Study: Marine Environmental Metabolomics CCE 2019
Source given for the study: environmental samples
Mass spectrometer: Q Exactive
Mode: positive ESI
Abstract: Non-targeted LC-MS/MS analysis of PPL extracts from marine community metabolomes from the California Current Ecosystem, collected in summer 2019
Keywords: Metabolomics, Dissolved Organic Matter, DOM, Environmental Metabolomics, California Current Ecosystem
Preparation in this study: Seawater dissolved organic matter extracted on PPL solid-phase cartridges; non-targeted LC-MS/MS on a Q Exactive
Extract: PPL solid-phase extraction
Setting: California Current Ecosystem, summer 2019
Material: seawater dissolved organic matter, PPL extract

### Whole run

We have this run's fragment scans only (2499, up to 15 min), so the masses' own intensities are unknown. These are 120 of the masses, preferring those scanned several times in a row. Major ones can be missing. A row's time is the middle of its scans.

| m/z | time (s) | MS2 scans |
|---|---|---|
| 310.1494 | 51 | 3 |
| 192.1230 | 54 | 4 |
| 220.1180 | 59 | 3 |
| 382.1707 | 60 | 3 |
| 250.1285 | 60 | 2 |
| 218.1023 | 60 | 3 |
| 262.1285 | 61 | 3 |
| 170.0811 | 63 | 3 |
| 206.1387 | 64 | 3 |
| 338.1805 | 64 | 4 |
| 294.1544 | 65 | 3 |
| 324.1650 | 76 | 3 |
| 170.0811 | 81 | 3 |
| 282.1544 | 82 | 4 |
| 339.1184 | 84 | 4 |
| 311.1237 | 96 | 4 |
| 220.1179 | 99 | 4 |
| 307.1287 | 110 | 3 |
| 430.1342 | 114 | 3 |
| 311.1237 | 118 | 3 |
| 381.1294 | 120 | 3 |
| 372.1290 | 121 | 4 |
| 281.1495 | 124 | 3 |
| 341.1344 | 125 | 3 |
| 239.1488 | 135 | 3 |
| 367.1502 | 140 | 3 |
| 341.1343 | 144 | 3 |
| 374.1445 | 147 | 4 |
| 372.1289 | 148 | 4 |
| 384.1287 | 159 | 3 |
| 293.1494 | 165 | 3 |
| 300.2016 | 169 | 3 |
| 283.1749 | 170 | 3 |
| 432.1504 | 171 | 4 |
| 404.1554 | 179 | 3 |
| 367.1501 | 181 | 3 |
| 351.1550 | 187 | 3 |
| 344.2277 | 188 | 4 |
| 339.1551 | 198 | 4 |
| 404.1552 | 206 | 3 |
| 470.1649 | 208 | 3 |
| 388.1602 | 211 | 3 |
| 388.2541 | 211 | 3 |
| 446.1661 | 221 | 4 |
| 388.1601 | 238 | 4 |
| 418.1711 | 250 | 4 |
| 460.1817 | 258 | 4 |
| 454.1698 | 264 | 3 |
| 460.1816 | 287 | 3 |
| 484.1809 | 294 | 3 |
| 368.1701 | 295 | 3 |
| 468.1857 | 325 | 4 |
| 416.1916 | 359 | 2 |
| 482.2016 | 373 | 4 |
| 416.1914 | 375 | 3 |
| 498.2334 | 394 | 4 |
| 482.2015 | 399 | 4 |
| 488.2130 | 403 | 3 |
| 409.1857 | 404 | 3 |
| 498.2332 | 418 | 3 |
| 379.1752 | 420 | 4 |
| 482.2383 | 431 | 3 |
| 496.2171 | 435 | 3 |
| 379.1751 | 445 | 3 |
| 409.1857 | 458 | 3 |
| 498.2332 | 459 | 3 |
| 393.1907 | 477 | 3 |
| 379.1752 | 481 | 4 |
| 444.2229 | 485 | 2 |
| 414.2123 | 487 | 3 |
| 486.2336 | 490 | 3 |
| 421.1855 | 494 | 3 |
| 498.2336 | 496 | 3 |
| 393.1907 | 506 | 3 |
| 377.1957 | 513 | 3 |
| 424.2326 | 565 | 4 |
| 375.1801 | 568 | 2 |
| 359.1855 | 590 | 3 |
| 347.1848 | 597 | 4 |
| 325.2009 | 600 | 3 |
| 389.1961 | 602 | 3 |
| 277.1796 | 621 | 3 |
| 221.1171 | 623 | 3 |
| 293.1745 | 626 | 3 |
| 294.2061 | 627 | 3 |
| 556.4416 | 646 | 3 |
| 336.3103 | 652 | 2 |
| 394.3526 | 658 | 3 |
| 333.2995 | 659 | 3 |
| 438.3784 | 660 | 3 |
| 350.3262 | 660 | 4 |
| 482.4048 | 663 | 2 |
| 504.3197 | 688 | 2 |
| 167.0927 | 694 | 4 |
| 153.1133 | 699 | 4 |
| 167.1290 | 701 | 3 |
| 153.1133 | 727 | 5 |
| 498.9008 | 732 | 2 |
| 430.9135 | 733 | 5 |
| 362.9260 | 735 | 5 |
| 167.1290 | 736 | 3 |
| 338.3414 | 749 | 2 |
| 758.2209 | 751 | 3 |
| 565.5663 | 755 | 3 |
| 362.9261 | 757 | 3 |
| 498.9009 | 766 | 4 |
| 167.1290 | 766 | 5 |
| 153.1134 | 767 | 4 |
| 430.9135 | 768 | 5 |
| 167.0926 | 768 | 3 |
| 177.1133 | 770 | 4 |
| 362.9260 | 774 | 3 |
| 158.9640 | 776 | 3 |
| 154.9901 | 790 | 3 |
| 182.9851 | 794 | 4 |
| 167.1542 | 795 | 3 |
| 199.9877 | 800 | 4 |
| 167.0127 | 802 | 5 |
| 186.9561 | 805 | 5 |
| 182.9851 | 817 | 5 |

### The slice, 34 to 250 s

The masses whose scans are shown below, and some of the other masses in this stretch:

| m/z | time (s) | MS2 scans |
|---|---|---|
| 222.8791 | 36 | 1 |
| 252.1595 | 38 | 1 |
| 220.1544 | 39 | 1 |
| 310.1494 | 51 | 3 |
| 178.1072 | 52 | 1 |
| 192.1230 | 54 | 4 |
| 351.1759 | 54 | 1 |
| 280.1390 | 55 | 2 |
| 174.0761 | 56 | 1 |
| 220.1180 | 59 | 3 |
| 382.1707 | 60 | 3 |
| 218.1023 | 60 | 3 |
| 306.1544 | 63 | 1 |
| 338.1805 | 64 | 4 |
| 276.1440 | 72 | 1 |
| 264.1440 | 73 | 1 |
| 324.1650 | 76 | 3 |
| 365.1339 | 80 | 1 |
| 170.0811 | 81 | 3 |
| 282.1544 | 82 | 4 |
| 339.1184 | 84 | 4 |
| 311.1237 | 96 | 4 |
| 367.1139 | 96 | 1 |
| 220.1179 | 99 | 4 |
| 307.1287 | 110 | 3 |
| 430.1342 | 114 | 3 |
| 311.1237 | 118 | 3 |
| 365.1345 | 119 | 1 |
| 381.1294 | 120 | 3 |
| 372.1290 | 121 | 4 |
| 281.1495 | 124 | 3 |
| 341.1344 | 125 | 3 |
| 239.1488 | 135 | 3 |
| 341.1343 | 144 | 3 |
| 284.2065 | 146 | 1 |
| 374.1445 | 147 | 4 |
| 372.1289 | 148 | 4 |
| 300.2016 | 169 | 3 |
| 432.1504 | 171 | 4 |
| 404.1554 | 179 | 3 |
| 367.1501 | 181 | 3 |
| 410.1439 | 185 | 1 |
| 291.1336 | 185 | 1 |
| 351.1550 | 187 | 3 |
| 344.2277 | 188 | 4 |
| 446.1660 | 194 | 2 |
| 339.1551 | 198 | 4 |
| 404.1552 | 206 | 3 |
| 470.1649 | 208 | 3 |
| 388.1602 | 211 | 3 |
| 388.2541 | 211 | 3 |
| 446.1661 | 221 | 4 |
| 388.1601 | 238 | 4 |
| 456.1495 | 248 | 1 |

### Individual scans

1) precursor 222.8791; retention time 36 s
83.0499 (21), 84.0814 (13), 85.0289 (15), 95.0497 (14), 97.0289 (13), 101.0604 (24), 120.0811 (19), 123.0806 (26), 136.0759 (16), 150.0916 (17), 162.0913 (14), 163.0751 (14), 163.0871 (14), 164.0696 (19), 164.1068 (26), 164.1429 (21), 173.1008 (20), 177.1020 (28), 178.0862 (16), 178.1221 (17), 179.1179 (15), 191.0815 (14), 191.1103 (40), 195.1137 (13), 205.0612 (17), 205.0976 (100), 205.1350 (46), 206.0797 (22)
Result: No confident formula. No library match.

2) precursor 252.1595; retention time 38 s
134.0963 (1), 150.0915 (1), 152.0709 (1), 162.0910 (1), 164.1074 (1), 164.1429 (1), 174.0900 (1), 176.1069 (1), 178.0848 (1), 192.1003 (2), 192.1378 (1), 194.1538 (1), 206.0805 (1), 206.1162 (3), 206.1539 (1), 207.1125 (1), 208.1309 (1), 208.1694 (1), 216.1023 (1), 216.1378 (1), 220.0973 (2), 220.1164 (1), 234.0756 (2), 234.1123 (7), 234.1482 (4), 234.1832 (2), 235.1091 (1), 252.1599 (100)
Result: Losses from the precursor: CH2O2 to 206.1539. Assigned product ions: 176.1069 C11H14NO+, 164.1074 C10H14NO+, 162.0910 C10H12NO+. Tentative composition C14H22NO3+.

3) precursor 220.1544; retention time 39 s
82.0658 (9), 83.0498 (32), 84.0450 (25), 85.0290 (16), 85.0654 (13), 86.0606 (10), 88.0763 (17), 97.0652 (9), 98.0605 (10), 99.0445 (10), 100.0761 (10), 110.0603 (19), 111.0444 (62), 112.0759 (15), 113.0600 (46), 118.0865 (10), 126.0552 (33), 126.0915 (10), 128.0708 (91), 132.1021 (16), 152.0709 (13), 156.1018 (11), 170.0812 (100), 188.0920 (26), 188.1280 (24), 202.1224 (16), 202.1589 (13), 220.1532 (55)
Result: Losses from the precursor: CH4O to 188.1280. Fragment formulas: 113.0600 C6H9O2+, 111.0444 C6H7O2+. Likely formula C10H21NO4 ([M+H]+, ion C10H22NO4+).

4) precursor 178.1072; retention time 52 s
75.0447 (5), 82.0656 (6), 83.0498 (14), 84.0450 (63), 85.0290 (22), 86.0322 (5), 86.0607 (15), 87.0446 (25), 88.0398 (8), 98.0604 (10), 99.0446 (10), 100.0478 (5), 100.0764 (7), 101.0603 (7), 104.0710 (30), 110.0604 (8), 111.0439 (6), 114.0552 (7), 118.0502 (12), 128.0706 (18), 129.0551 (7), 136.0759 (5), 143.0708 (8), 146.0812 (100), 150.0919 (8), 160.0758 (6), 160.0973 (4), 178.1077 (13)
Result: Fragment formulas: 146.0812 C6H12NO3+, 84.0450 C4H6NO+. Ion formula C7H16NO4+; adduct and structure open. Likely class: Organooxygen compounds.

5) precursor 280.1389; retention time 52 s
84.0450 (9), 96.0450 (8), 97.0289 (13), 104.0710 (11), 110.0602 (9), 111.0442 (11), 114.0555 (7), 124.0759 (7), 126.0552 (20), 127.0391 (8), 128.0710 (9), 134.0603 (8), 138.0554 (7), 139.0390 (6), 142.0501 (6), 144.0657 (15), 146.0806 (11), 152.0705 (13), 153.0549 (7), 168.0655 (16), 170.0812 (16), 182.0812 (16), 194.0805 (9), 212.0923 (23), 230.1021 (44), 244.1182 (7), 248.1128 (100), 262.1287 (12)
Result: Likely formula C11H21NO7 ([M+H]+, ion C11H22NO7+). Likely class: Organooxygen compounds.

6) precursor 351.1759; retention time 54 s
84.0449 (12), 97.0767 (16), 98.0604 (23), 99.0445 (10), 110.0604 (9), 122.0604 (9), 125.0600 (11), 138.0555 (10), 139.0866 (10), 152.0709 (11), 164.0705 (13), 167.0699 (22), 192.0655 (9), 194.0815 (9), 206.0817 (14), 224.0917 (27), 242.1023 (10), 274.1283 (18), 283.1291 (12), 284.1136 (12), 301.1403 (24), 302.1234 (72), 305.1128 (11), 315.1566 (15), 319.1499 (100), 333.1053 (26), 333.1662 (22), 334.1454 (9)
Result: Losses from the precursor: H2O to 333.1662, CH4O to 319.1499, 2 H2O to 315.1566. Peaks explained: 301.1403 C13H21N2O6+, 224.0917 C11H14NO4+. Likely formula C14H26N2O8 ([M+H]+, ion C14H27N2O8+). Likely class: Organooxygen compounds.

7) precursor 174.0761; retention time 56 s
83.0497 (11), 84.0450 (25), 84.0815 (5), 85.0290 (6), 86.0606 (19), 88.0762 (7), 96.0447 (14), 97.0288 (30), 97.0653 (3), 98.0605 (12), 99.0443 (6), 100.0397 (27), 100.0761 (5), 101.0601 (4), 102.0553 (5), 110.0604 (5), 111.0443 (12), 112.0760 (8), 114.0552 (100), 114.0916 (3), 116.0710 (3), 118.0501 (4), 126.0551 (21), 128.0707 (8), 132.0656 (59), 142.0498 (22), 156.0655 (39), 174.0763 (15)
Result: Losses from the precursor: H2O to 156.0655, CH4O to 142.0498, C2H2O to 132.0656, C2H4O2 to 114.0552. Ion formula C7H12NO4+; adduct and structure open. A better scan would help confirm this.

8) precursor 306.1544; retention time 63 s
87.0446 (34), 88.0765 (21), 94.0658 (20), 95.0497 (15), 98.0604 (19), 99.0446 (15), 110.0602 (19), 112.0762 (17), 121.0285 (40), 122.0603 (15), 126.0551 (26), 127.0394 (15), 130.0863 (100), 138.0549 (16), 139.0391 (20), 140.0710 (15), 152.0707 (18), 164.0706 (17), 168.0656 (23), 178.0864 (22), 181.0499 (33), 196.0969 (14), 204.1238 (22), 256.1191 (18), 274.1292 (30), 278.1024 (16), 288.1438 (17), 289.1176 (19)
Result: Assigned product ions: 274.1292 C12H20NO6+, 168.0656 C8H10NO3+, 130.0863 C6H12NO2+, 126.0551 C6H8NO2+, 121.0285 C7H5O2+, 87.0446 C4H7O2+. Ion formula C13H24NO7+; adduct and structure open.

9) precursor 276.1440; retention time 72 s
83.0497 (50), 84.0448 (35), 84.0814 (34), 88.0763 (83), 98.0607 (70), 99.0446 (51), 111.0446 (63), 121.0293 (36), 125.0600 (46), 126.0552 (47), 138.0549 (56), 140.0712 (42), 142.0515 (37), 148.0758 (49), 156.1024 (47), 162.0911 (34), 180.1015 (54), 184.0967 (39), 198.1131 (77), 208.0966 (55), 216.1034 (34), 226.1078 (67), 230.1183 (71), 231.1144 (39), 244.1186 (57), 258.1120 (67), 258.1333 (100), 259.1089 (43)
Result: Losses from the precursor: CH4O to 244.1186. Assigned ions: 226.1078 C11H16NO4+, 198.1131 C10H16NO3+, 98.0607 C5H8NO+, 88.0763 C4H10NO+. Tentative composition C12H22NO6+.
Ranked candidates for C12H21NO6 [M+H]+:
- 15% COC1OC2COC(C)(C)OC2C(O)C1NC(C)=O
- 6% CCCOCC12COC(O1)C(NC(C)=O)C(O)C2O
- 79% not listed

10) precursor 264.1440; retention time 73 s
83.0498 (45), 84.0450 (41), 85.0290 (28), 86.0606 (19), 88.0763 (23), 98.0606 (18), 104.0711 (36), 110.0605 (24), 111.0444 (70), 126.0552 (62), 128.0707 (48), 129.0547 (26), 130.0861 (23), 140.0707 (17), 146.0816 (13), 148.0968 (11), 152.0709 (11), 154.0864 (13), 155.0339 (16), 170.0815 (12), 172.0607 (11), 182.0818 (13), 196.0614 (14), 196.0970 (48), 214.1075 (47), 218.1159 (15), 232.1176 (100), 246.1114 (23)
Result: Losses from the precursor: CH4O to 232.1176. Fragments: 214.1075 C10H16NO4+, 196.0970 C10H14NO3+, 128.0707 C6H10NO2+, 126.0552 C6H8NO2+, 111.0444 C6H7O2+, 83.0498 C5H7O+. Likely formula C11H21NO6 ([M+H]+, ion C11H22NO6+). Likely class: Organooxygen compounds.

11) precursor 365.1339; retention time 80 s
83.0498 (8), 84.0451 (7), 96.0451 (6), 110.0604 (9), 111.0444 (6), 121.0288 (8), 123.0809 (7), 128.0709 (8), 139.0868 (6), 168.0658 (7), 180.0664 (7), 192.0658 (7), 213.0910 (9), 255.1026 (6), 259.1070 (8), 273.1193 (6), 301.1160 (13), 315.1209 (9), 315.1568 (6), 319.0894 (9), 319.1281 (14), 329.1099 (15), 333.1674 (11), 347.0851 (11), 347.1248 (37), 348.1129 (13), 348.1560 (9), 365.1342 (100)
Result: Losses from the precursor: H2O to 347.1248. Fragments: 347.1248 C17H19N2O6+, 213.0910 C14H13O2+, 121.0288 C7H5O2+, 110.0604 C6H8NO+. Likely formula C17H20N2O7 ([M+H]+, ion C17H21N2O7+).

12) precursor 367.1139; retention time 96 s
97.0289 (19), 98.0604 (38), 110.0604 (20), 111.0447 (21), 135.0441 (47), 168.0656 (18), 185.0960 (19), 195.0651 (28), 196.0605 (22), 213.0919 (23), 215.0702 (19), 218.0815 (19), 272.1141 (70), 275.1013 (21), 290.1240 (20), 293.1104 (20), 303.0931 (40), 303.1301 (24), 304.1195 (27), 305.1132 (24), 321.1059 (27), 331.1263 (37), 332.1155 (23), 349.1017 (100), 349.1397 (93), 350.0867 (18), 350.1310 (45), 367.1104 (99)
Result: Tentative composition C16H19N2O8+. A better scan would help confirm this.

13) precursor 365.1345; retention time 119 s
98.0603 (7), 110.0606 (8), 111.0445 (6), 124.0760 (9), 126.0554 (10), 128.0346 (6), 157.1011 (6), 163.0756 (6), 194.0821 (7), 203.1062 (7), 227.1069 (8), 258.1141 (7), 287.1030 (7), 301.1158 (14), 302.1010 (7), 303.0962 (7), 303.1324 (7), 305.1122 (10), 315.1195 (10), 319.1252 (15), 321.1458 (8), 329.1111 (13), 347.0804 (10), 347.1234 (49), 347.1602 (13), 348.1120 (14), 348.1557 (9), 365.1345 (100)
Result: Losses from the precursor: CO2 to 321.1458. Tentative composition C17H21N2O7+. A better scan would help confirm this.

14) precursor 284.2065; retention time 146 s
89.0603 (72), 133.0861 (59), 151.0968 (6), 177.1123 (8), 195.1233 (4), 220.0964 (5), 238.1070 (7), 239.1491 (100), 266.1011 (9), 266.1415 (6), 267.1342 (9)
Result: Peaks explained: 239.1491 C10H23O6+, 151.0968 C6H15O4+, 133.0861 C6H13O3+, 89.0603 C4H9O2+. Likely formula C12H26O6 ([M+NH4]+, ion C12H30NO6+). Likely class: Organooxygen compounds.
Ranked candidates for C12H26O6 [M+NH4]+:
- 41% 3,6,9,12,15-Pentaoxaheptadecan-1-ol, CCOCCOCCOCCOCCOCCO
- 59% not listed

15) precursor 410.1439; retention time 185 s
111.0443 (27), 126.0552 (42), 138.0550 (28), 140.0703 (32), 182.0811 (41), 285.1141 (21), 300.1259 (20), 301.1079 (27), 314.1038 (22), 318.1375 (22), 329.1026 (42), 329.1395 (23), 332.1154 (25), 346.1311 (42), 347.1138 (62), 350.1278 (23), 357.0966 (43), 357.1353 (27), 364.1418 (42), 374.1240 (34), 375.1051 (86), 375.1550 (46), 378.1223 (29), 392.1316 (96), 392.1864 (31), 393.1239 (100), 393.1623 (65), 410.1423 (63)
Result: Losses from the precursor: 2 H2O to 374.1240. Tentative composition C19H24NO9+. A better scan would help confirm this.

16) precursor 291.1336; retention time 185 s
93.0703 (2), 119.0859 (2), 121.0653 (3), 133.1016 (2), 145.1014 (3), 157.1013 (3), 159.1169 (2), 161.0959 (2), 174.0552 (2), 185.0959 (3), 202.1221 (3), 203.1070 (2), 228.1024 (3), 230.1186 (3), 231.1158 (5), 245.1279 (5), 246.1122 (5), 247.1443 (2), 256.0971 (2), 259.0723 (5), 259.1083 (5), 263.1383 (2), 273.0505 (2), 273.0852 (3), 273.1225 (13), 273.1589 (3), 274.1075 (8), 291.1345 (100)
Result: Losses from the precursor: NH3 to 274.1075, CH4O to 259.1083, CO2 to 247.1443, CH3NO to 246.1122. Fragments: 274.1075 C15H16NO4+, 259.1083 C14H15N2O3+, 228.1024 C14H14NO2+. Ion formula C15H19N2O4+; adduct and structure open.

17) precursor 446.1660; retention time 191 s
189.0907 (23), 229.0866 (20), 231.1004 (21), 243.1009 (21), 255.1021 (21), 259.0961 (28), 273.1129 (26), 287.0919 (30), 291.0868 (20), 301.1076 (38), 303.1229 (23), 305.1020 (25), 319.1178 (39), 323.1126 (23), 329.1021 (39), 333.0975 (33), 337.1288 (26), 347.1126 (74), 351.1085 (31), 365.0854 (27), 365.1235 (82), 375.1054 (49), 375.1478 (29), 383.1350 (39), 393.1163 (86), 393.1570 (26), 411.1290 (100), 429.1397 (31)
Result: Assigned ions: 411.1290 C19H23O10+, 383.1350 C18H23O9+, 365.1235 C18H21O8+, 333.0975 C17H17O7+, 319.1178 C17H19O6+, 301.1076 C17H17O5+. Likely formula C19H24O11 ([M+NH4]+, ion C19H28NO11+).

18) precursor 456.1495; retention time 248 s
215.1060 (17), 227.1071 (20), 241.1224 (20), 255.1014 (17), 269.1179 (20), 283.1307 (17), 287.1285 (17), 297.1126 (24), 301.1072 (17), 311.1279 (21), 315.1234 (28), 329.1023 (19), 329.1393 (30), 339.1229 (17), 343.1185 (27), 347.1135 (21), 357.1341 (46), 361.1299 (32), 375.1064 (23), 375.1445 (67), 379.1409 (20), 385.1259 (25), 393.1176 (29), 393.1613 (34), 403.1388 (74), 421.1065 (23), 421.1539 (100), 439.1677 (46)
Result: Peaks explained: 361.1299 C19H21O7+, 329.1393 C19H21O5+, 315.1234 C18H19O5+. Tentative composition C20H26NO11+.

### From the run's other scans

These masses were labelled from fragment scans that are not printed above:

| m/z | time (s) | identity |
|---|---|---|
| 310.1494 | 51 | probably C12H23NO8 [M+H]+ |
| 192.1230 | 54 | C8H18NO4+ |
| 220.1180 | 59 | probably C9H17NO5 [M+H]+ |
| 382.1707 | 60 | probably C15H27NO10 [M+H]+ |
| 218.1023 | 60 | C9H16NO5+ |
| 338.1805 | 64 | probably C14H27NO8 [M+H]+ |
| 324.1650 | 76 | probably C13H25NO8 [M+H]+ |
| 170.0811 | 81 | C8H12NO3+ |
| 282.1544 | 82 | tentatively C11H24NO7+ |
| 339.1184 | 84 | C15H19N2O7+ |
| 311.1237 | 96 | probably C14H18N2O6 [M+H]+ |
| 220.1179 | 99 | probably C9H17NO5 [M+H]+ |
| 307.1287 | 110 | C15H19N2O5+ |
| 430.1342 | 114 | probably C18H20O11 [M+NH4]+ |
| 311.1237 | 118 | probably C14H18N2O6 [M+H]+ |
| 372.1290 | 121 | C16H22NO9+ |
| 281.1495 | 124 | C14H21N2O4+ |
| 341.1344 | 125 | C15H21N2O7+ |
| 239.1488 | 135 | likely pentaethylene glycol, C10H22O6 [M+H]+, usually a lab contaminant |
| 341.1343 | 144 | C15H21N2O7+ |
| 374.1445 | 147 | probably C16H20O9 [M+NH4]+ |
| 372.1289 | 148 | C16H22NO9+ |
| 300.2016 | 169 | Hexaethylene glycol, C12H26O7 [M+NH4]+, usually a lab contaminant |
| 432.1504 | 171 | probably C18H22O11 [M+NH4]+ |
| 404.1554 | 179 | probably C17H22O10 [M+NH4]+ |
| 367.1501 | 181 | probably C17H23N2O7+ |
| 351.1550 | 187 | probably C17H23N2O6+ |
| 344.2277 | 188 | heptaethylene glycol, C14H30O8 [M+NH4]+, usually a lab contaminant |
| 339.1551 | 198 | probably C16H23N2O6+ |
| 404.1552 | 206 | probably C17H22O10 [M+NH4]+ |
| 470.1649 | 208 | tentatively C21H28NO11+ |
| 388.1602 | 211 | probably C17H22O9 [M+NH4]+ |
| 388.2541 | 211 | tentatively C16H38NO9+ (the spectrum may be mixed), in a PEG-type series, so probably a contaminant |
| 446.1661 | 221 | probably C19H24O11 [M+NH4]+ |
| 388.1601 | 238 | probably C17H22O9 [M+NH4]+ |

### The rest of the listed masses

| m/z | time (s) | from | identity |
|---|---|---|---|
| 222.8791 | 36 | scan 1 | unlabelled |
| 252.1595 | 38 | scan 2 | tentatively C14H22NO3+ |
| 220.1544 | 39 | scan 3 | probably C10H21NO4 [M+H]+ |
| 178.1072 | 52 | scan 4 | C7H16NO4+ |
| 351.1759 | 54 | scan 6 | probably C14H26N2O8 [M+H]+ |
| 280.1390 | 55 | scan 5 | probably C11H21NO7 [M+H]+ |
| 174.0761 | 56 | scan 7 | probably C7H12NO4+ |
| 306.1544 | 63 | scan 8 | C13H24NO7+ |
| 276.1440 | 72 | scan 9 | tentatively C12H22NO6+ |
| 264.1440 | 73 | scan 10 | probably C11H21NO6 [M+H]+ |
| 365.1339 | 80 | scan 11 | probably C17H20N2O7 [M+H]+ |
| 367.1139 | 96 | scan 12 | tentatively C16H19N2O8+ |
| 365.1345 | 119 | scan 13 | tentatively C17H21N2O7+ |
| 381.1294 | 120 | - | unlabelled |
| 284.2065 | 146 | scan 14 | probably C12H26O6 [M+NH4]+ |
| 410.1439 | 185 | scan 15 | tentatively C19H24NO9+ |
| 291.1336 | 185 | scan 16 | C15H19N2O4+ |
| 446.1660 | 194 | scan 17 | probably C19H24O11 [M+NH4]+ |
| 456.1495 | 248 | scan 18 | tentatively C20H26NO11+ |